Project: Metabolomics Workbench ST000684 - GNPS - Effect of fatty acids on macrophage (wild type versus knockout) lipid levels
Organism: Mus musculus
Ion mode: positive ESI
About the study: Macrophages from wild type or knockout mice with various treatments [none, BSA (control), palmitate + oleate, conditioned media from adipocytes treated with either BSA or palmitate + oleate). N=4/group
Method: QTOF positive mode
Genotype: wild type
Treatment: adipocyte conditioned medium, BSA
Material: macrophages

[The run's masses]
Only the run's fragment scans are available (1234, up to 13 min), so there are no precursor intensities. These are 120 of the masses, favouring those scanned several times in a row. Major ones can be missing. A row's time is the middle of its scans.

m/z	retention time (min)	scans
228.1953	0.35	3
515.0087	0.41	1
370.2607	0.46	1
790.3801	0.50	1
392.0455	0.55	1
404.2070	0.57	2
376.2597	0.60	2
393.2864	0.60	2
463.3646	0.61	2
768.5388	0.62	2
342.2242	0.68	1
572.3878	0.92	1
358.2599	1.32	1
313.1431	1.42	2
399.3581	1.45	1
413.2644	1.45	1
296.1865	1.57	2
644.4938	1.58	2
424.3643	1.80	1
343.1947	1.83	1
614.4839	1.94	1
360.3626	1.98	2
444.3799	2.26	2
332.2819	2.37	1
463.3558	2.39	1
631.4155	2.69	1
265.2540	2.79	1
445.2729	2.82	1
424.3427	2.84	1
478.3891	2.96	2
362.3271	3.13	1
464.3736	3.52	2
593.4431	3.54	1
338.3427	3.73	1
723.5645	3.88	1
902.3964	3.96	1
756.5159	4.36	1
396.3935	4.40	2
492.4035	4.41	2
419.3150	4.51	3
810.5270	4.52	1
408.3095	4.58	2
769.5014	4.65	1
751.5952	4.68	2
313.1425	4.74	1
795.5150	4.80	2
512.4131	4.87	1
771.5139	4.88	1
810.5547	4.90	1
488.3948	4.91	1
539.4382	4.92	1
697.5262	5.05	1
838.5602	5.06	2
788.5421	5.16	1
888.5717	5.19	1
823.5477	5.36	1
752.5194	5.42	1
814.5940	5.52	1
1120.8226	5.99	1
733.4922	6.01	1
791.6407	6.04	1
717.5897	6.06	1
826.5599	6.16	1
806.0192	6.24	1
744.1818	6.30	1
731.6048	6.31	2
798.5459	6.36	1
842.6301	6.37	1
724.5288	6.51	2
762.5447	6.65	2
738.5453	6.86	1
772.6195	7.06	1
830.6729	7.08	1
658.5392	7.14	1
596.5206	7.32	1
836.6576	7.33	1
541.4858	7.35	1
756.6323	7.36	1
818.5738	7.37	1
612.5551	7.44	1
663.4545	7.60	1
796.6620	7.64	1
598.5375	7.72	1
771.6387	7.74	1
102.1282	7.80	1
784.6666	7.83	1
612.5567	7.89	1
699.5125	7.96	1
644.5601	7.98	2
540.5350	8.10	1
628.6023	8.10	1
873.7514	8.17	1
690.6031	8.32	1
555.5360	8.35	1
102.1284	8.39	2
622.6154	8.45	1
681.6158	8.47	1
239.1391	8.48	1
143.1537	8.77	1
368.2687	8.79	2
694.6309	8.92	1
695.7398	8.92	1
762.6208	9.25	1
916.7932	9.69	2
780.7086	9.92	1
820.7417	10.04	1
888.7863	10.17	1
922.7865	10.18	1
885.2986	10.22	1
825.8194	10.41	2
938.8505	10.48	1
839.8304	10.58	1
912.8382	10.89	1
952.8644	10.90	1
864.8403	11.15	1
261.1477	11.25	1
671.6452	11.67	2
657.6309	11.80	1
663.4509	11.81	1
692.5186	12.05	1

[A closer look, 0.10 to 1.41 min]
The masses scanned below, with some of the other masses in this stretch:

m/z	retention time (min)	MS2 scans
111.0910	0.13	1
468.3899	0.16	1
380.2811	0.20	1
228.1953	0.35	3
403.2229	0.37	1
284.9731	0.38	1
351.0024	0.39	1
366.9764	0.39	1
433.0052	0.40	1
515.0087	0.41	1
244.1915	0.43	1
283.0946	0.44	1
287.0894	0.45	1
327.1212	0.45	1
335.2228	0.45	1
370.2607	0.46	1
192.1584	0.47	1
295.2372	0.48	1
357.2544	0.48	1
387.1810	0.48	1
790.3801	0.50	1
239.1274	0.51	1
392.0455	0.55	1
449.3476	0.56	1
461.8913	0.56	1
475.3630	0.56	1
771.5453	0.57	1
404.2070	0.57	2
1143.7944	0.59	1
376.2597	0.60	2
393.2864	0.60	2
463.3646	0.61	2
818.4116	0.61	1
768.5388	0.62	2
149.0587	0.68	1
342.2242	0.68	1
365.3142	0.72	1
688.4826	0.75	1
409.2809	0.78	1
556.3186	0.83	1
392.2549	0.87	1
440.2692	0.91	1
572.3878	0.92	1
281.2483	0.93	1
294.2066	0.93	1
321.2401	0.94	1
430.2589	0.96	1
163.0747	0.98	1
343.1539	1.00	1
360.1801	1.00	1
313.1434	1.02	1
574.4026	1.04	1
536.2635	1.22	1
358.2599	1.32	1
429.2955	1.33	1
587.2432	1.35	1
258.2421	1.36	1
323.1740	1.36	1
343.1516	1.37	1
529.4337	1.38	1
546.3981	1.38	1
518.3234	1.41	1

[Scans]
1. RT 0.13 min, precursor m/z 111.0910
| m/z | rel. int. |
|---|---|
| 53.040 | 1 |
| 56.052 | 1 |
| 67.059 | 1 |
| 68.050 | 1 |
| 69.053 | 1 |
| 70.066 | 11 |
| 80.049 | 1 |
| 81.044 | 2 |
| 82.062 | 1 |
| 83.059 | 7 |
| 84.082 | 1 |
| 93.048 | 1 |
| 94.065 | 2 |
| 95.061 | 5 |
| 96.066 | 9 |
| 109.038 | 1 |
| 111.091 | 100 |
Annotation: The ion is C6H11N2+.
Assigned peaks: m/z 111.091 precursor; m/z 95.061 C5H7N2+ loss of CH4; m/z 94.065 C6H8N+ loss of NH3; m/z 84.082 C5H10N+ loss of HCN; m/z 81.044 C4H5N2+ loss of C2H6; m/z 80.049 C5H6N+ loss of CH5N; m/z 70.066 C4H8N+ loss of C2H3N; m/z 68.050 C4H6N+ loss of C2H5N

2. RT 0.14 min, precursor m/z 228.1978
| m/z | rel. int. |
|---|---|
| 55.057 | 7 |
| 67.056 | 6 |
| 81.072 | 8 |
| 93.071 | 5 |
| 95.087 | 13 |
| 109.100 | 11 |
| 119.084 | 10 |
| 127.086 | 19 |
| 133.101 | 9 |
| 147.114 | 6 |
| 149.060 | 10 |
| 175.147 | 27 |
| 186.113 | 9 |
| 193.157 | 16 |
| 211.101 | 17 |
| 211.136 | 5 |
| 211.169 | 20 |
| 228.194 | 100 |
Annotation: Ion formula probably C13H26NO2+.

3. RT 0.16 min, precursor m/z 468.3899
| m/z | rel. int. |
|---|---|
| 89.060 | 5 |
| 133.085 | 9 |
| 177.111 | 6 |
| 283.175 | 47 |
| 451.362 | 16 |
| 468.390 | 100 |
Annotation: [M+NH4]+ of C24H50O7; a weak lead is Hexaethylene glycol monododecyl ether, CCCCCCCCCCCCOCCOCCOCCOCCOCCOCCO or something close to it.
Ranked candidates for C24H50O7 [M+NH4]+: Hexaethylene glycol monododecyl ether, CCCCCCCCCCCCOCCOCCOCCOCCOCCOCCO, p=27%; CCCCCCCCCCC(C)OCCOCCOCCOCCOCCOCCO (in silico), p=4%; CCCCCCCC(CCCC)OCCOCCOCCOCCOCCOCCO, p=3%; not listed, p=66%
Assigned peaks: m/z 468.390 precursor; m/z 451.362 C24H51O7+ loss of NH3; m/z 283.175 C12H27O7+

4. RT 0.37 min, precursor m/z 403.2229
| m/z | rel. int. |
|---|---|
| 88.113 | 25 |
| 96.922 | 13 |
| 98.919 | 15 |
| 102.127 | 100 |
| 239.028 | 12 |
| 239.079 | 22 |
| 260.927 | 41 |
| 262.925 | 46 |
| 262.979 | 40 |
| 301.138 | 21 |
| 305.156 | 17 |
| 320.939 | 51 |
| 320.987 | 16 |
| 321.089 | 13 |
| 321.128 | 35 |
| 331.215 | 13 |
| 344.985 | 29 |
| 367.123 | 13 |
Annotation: Fragments with one fitting formula: 102.127 C6H16N+, 88.113 C5H14N+.

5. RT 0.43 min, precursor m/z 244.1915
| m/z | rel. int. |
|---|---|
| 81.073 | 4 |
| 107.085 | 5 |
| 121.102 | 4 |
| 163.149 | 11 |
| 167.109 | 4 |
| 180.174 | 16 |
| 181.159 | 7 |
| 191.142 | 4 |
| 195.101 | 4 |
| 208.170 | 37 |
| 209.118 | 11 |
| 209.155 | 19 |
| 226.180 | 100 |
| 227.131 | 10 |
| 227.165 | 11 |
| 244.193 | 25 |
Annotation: Ion C13H26NO3+, likely [M+H]+ of C13H25NO3; structure open.
Ranked candidates for C13H25NO3 [M+H]+: 13-amino-13-oxotridecanoic acid, NC(=O)CCCCCCCCCCCC(=O)O (in silico), p=21%; not listed, p=79%
Assigned peaks: m/z 244.193 precursor; m/z 227.165 C13H23O3+ loss of NH3; m/z 226.180 C13H24NO2+ loss of H2O; m/z 209.155 C13H21O2+ loss of H2O + NH3; m/z 208.170 C13H22NO+ loss of 2 H2O; m/z 191.142 C13H19O+ loss of 2 H2O + NH3; m/z 181.159 C12H21O+ loss of CH5NO2; m/z 180.174 C12H22N+ loss of CH2O2 + H2O; m/z 121.102 C9H13+; m/z 107.085 C8H11+

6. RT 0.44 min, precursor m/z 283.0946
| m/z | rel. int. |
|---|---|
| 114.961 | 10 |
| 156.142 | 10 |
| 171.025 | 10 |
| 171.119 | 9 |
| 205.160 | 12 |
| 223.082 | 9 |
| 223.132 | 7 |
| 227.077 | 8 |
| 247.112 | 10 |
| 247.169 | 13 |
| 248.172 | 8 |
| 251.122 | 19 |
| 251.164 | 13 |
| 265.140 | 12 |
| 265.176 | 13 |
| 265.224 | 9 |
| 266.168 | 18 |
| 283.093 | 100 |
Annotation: No confident match or formula.

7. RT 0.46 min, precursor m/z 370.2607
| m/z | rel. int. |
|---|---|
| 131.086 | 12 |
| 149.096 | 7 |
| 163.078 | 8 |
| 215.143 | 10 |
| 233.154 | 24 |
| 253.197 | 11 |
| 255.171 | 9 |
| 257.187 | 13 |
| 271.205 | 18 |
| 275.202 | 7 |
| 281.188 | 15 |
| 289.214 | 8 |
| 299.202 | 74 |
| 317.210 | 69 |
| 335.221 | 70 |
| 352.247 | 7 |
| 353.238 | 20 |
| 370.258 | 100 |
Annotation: The ion is C20H36NO5+.
Assigned peaks: m/z 370.258 precursor; m/z 352.247 C20H34NO4+ loss of H2O; m/z 335.221 C20H31O4+ loss of H2O + NH3; m/z 317.210 C20H29O3+ loss of 2 H2O + NH3; m/z 299.202 C20H27O2+; m/z 289.214 C19H29O2+; m/z 281.188 C20H25O+; m/z 275.202 C18H27O2+; m/z 271.205 C19H27O+; m/z 253.197 C19H25+; m/z 149.096 C10H13O+; m/z 131.086 C10H11+

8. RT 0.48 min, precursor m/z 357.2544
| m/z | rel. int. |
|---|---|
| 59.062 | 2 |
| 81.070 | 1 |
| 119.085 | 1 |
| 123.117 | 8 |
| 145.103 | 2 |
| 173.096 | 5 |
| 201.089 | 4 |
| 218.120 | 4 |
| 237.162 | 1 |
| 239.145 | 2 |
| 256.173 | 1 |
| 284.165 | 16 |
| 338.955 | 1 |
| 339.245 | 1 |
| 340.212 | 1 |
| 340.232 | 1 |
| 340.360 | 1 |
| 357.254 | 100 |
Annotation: Ion formula probably C22H33N2O2+.
Assigned peaks: m/z 357.254 precursor; m/z 339.245 C22H31N2O+ loss of H2O; m/z 284.165 C18H22NO2+ loss of C4H11N; m/z 239.145 C17H19O+; m/z 237.162 C18H21+; m/z 173.096 C12H13O+; m/z 123.117 C9H15+; m/z 119.085 C9H11+; m/z 81.070 C6H9+

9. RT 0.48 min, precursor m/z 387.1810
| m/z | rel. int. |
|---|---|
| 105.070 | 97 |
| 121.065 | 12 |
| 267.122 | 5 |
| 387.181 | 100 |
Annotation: The ion is C22H27O6+.
Assigned peaks: m/z 387.181 precursor; m/z 267.122 C14H19O5+; m/z 121.065 C8H9O+; m/z 105.070 C8H9+

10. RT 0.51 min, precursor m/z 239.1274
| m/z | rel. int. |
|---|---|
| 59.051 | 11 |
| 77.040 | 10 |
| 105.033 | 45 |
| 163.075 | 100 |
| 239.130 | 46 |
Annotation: Ion C13H19O4+, likely [M+H]+ of C13H18O4; structure open.
Ranked candidates for C13H18O4 [M+H]+: 1-(2-hydroxypropoxy)propan-2-yl benzoate, CC(O)COCC(C)OC(=O)c1ccccc1, p=9%; 1-(1-hydroxypropan-2-yloxy)propan-2-yl benzoate, CC(CO)OCC(C)OC(=O)c1ccccc1, p=5%; 2-(2-hydroxypropoxy)propyl benzoate, CC(O)COC(C)COC(=O)c1ccccc1, p=3%; 3-(3-hydroxypropoxy)propyl benzoate, O=C(OCCCOCCCO)c1ccccc1, p=3%; not listed, p=80%
Assigned peaks: m/z 239.130 precursor; m/z 163.075 C10H11O2+ loss of C3H8O2; m/z 105.033 C7H5O+

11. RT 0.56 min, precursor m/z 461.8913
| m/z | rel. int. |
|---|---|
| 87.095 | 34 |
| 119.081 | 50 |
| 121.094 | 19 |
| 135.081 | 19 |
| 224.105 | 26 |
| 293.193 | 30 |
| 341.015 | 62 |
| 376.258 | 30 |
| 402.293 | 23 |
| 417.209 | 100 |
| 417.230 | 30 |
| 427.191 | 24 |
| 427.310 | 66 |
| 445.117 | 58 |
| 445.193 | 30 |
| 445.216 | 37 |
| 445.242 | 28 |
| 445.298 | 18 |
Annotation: Fragments with one fitting formula: 135.081 C9H11O+.

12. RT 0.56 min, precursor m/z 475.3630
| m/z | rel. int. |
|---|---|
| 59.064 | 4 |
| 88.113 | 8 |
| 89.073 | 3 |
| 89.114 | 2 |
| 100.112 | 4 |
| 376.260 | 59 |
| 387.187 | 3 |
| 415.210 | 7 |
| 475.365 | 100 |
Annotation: Fragments with one fitting formula: 100.112 C6H14N+, 88.113 C5H14N+.

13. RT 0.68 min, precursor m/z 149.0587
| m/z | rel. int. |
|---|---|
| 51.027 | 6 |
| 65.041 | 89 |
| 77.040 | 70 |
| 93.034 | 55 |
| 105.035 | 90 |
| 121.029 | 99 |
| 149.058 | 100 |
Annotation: The ion is C9H9O2+.
Ranked candidates: 2-Hydroxyethyl benzoate, O=C(OCCO)c1ccccc1 as [M+H-H2O]+, p=39%; 2-phenyl-1,3-dioxolan-2-ol, OC1(c2ccccc2)OCCO1 as [M+H-H2O]+, p=6%; Vinyl benzoate, C=COC(=O)c1ccccc1 as [M+H]+, p=6%; Cinnamic acid, O=C(O)C=Cc1ccccc1 as [M+H]+, p=4%; not listed, p=45%
Assigned peaks: m/z 149.058 precursor; m/z 121.029 C7H5O2+ loss of C2H4; m/z 105.035 C7H5O+ loss of C2H4O; m/z 93.034 C6H5O+ loss of C3H4O

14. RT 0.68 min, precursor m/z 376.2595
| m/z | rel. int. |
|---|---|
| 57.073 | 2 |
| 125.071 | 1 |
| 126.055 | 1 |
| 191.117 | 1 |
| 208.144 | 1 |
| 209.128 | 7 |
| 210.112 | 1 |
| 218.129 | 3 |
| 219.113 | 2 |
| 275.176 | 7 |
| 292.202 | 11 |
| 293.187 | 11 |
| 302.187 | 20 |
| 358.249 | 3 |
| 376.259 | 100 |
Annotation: The ion is C21H34N3O3+. Likely class: Benzene and substituted derivatives.
Assigned peaks: m/z 376.259 precursor; m/z 358.249 C21H32N3O2+ loss of H2O; m/z 302.187 C17H24N3O2+ loss of C4H10O; m/z 293.187 C16H25N2O3+ loss of C5H9N; m/z 292.202 C16H26N3O2+ loss of C5H8O; m/z 275.176 C16H23N2O2+; m/z 219.113 C12H15N2O2+; m/z 218.129 C12H16N3O+; m/z 210.112 C11H16NO3+; m/z 209.128 C11H17N2O2+; m/z 208.144 C11H18N3O+; m/z 191.117 C11H15N2O+; m/z 126.055 C6H8NO2+; m/z 125.071 C6H9N2O+

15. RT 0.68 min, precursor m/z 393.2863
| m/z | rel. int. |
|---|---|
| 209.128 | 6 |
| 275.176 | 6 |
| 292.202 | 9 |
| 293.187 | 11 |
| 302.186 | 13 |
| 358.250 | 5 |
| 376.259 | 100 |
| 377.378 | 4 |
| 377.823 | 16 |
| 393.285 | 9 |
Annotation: The ion is C21H37N4O3+.
Assigned peaks: m/z 393.285 precursor; m/z 376.259 C21H34N3O3+ loss of NH3; m/z 358.250 C21H32N3O2+ loss of H2O + NH3; m/z 302.186 C19H26O3+•; m/z 293.187 C16H25N2O3+; m/z 292.202 C16H26N3O2+; m/z 275.176 C16H23N2O2+; m/z 209.128 C11H17N2O2+

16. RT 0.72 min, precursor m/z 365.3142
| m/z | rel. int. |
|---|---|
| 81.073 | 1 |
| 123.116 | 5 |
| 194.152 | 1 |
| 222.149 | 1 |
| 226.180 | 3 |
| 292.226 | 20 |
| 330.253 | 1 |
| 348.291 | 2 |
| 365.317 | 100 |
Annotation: Ion C22H41N2O2+, likely [M+H]+ of C22H40N2O2; structure open.
Ranked candidates for C22H40N2O2 [M+H]+: CCC(C)(CC)C1C(=O)N(C2CC(C)(C)NC(C)(C)C2)C(=O)C1C(C)C, p=6%; CCCCCCCCCC1CC(=O)N(C2CC(C)(C)NC(C)(C)C2)C1=O (in silico), p=4%; not listed, p=90%
Assigned peaks: m/z 365.317 precursor; m/z 348.291 C22H38NO2+ loss of NH3; m/z 292.226 C18H30NO2+ loss of C4H11N; m/z 226.180 C13H24NO2+; m/z 222.149 C13H20NO2+; m/z 123.116 C9H15+

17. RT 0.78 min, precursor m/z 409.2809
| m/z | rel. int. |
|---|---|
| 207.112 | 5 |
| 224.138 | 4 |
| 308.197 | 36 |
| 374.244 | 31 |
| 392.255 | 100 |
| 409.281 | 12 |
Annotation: Appears at about the same time as scan 16, and together they fit one molecule, C22H40N2O2, as [M+H]+ there and [M+2Na-H]+ here. Going by this scan only: Ion formula probably C21H37N4O4+.
Assigned peaks: m/z 409.281 precursor; m/z 392.255 C21H34N3O4+ loss of NH3; m/z 374.244 C21H32N3O3+ loss of H2O + NH3; m/z 308.197 C16H26N3O3+; m/z 224.138 C11H18N3O2+; m/z 207.112 C11H15N2O2+

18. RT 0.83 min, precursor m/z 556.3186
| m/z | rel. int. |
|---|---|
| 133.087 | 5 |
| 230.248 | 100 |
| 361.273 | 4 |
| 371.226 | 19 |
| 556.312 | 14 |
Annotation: Candidate ion formulas, none certain: C34H42N3O4+, score 0.20.

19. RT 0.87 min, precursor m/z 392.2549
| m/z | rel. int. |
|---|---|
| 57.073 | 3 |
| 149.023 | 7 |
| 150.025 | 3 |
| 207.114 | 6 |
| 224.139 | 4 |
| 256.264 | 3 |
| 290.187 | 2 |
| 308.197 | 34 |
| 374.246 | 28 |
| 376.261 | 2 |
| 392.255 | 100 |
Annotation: Ion C21H34N3O4+, likely [M+H]+ of C21H33N3O4; structure open.
Ranked candidates for C21H33N3O4 [M+H]+: CC(C)(C)C(=O)Nc1cc(NC(=O)C(C)(C)C)c(O)c(NC(=O)C(C)(C)C)c1 (in silico), p=12%; not listed, p=88%
Assigned peaks: m/z 392.255 precursor; m/z 374.246 C21H32N3O3+ loss of H2O; m/z 308.197 C16H26N3O3+ loss of C5H8O; m/z 290.187 C16H24N3O2+; m/z 224.139 C11H18N3O2+; m/z 207.114 C11H15N2O2+; m/z 149.023 C8H5O3+

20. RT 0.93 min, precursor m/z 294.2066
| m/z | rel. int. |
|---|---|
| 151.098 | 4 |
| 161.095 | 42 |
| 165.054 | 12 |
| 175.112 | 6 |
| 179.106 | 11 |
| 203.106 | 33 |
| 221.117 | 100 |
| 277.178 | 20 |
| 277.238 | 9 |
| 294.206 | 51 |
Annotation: The ion is C17H28NO3+.
Assigned peaks: m/z 294.206 precursor; m/z 277.178 C17H25O3+ loss of NH3; m/z 221.117 C13H17O3+ loss of C4H11N; m/z 179.106 C11H15O2+; m/z 175.112 C12H15O+; m/z 165.054 C9H9O3+

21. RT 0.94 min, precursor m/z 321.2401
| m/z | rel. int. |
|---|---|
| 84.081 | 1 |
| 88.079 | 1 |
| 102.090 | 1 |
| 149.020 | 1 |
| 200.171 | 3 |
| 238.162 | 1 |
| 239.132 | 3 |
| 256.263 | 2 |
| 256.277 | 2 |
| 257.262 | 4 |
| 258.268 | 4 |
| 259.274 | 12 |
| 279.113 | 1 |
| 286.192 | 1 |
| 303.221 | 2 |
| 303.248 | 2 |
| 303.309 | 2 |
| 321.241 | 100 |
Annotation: Fragments with one fitting formula: 84.081 C5H10N+.

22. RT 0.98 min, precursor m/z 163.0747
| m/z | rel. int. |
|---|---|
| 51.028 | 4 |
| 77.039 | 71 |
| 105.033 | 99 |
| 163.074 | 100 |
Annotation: The ion is C10H11O2+.
Ranked candidates: Allyl benzoate, C=CCOC(=O)c1ccccc1 as [M+H]+, p=32%; Benzoylacetone, CC(=O)CC(=O)c1ccccc1 as [M+H]+, p=7%; cyclopropyl benzoate, O=C(OC1CC1)c1ccccc1 as [M+H]+, p=4%; 3-hydroxypropyl benzoate, O=C(OCCCO)c1ccccc1 as [M+H-H2O]+, p=3%; 2-hydroxypropyl benzoate, CC(O)COC(=O)c1ccccc1 as [M+H-H2O]+, p=3%; not listed, p=51%
Assigned peaks: m/z 163.074 precursor; m/z 105.033 C7H5O+ loss of C3H6O; m/z 77.039 C6H5+ loss of C4H6O2

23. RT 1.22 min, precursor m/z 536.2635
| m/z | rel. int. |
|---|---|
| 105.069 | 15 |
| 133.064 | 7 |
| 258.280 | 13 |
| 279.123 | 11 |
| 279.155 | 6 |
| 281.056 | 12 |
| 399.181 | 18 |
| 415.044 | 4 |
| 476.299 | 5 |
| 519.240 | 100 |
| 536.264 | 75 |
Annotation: Fragments with one fitting formula: 105.069 C8H9+. Candidate ion formulas, none certain: C23H42N3O9S+, score 0.28; C26H43NNaO7S+, score 0.13.

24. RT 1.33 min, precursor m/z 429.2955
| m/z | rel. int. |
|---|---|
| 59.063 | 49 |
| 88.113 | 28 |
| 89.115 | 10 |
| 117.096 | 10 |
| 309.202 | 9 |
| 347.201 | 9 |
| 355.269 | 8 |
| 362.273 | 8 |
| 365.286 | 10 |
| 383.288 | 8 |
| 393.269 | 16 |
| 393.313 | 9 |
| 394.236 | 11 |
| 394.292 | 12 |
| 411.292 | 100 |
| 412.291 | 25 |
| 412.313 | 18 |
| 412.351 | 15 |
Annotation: Fragments with one fitting formula: 88.113 C5H14N+.

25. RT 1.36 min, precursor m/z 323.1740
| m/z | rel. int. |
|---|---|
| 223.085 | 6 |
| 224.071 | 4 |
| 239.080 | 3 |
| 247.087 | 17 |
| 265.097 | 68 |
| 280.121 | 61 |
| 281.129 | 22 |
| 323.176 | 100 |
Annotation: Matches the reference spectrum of 1,4-Bis(N-isopropylamino)anthraquinone. Formula C20H22N2O2, ion [M+H]+, structure CC(C)Nc1ccc(NC(C)C)c2c1C(=O)c1ccccc1C2=O.
Assigned peaks: m/z 323.176 precursor; m/z 281.129 C17H17N2O2+ loss of C3H6; m/z 280.121 C17H16N2O2+•; m/z 265.097 C16H13N2O2+ loss of C4H10; m/z 239.080 C14H11N2O2+ loss of C6H12; m/z 224.071 C14H10NO2+ loss of C6H13N; m/z 223.085 C14H11N2O+

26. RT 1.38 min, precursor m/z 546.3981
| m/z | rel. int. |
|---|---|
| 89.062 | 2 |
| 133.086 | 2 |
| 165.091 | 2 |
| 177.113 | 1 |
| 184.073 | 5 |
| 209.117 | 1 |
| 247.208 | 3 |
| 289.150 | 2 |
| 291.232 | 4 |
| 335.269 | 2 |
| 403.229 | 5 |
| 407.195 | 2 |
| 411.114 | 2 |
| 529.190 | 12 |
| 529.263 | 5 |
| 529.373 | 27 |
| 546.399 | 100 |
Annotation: Ion C29H56NO8+, likely [M+NH4]+ of C29H52O8; structure open.
Ranked candidates for C29H52O8 [M+NH4]+: CCCCCCCCCc1ccc(OCCOCCOCCOCCOCCOCCOCCO)cc1, p=37%; CCCCCCC(C)(C)c1ccc(OCCOCCOCCOCCOCCOCCOCCO)cc1, p=9%; CC(C)CCCCCCc1ccc(OCCOCCOCCOCCOCCOCCOCCO)cc1, p=4%; not listed, p=50%
Assigned peaks: m/z 546.399 precursor; m/z 529.373 C29H53O8+ loss of NH3; m/z 403.229 C20H35O8+; m/z 291.232 C19H31O2+; m/z 209.117 C12H17O3+; m/z 165.091 C10H13O2+

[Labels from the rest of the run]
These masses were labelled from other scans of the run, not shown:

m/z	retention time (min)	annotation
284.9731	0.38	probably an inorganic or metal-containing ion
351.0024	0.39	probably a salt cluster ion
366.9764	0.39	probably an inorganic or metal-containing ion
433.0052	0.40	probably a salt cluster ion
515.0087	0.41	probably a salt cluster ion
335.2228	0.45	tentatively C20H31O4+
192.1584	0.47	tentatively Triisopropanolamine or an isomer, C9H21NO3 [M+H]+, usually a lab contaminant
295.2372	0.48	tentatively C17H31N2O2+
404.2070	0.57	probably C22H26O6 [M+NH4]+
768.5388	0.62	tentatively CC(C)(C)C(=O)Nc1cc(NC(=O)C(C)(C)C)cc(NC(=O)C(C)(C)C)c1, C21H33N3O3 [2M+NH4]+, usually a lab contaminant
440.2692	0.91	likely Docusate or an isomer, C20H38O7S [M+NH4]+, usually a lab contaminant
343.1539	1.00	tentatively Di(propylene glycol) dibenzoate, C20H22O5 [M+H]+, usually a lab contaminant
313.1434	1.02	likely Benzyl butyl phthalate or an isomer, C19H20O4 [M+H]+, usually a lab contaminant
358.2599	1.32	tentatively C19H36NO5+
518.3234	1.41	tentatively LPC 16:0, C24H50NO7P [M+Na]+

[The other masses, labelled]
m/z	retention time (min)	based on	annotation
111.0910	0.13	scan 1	C6H11N2+
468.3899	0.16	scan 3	tentatively Hexaethylene glycol monododecyl ether or an isomer, C24H50O7 [M+NH4]+, usually a lab contaminant
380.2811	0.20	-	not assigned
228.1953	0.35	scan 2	tentatively C13H26NO2+
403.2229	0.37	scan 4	not assigned
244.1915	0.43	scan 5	probably C13H25NO3 [M+H]+
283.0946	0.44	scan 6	not assigned
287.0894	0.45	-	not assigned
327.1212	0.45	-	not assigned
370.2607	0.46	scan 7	C20H36NO5+
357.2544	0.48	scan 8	tentatively C22H33N2O2+
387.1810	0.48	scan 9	C22H27O6+
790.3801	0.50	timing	probably [2M+NH4]+ of the molecule that gives 404.2070 (C22H26O6)
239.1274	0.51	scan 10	probably C13H18O4 [M+H]+
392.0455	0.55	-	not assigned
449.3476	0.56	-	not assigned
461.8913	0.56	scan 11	not assigned
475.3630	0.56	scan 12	not assigned
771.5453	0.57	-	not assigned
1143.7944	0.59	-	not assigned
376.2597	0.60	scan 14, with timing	probably [M+H]+ of the molecule that gives 768.5388 (C21H33N3O3), usually a lab contaminant
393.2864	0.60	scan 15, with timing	probably [M+NH4]+ of the molecule that gives 768.5388 (C21H33N3O3), usually a lab contaminant
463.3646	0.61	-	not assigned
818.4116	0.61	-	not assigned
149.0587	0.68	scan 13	C9H9O2+
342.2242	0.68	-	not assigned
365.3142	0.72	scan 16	probably C22H40N2O2 [M+H]+
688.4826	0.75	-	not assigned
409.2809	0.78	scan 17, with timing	tentatively C21H37N4O4+, though it may just be [M+2Na-H]+ of the molecule that gives 365.3142 (C22H40N2O2)
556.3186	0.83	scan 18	not assigned
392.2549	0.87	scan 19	probably C21H33N3O4 [M+H]+
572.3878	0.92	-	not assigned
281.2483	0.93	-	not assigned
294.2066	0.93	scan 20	C17H28NO3+
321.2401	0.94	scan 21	not assigned
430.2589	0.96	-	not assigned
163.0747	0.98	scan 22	C10H11O2+
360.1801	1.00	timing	probably [M+NH4]+ of the molecule that gives 343.1539 (tentatively Di(propylene glycol) dibenzoate), usually a lab contaminant
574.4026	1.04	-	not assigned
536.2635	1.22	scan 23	not assigned
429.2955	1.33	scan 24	not assigned
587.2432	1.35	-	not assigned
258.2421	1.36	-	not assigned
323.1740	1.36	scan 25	putatively 1,4-Bis(N-isopropylamino)anthraquinone, C20H22N2O2 [M+H]+, usually a lab contaminant
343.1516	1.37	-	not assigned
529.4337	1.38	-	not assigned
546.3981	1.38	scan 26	probably C29H52O8 [M+NH4]+

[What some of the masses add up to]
- At 0.57 min, 2 masses probably come from one molecule, C22H26O6: 404.2070 [M+NH4]+ and 790.3801 [2M+NH4]+.
- At 0.62 min, 3 masses probably come from one molecule, tentatively CC(C)(C)C(=O)Nc1cc(NC(=O)C(C)(C)C)cc(NC(=O)C(C)(C)C)c1 (C21H33N3O3), usually a lab contaminant: 768.5388 [2M+NH4]+, 376.2597 [M+H]+ and 393.2864 [M+NH4]+.
- At 1.00 min, 2 masses probably come from one molecule, tentatively Di(propylene glycol) dibenzoate (C20H22O5), usually a lab contaminant: 343.1539 [M+H]+ and 360.1801 [M+NH4]+.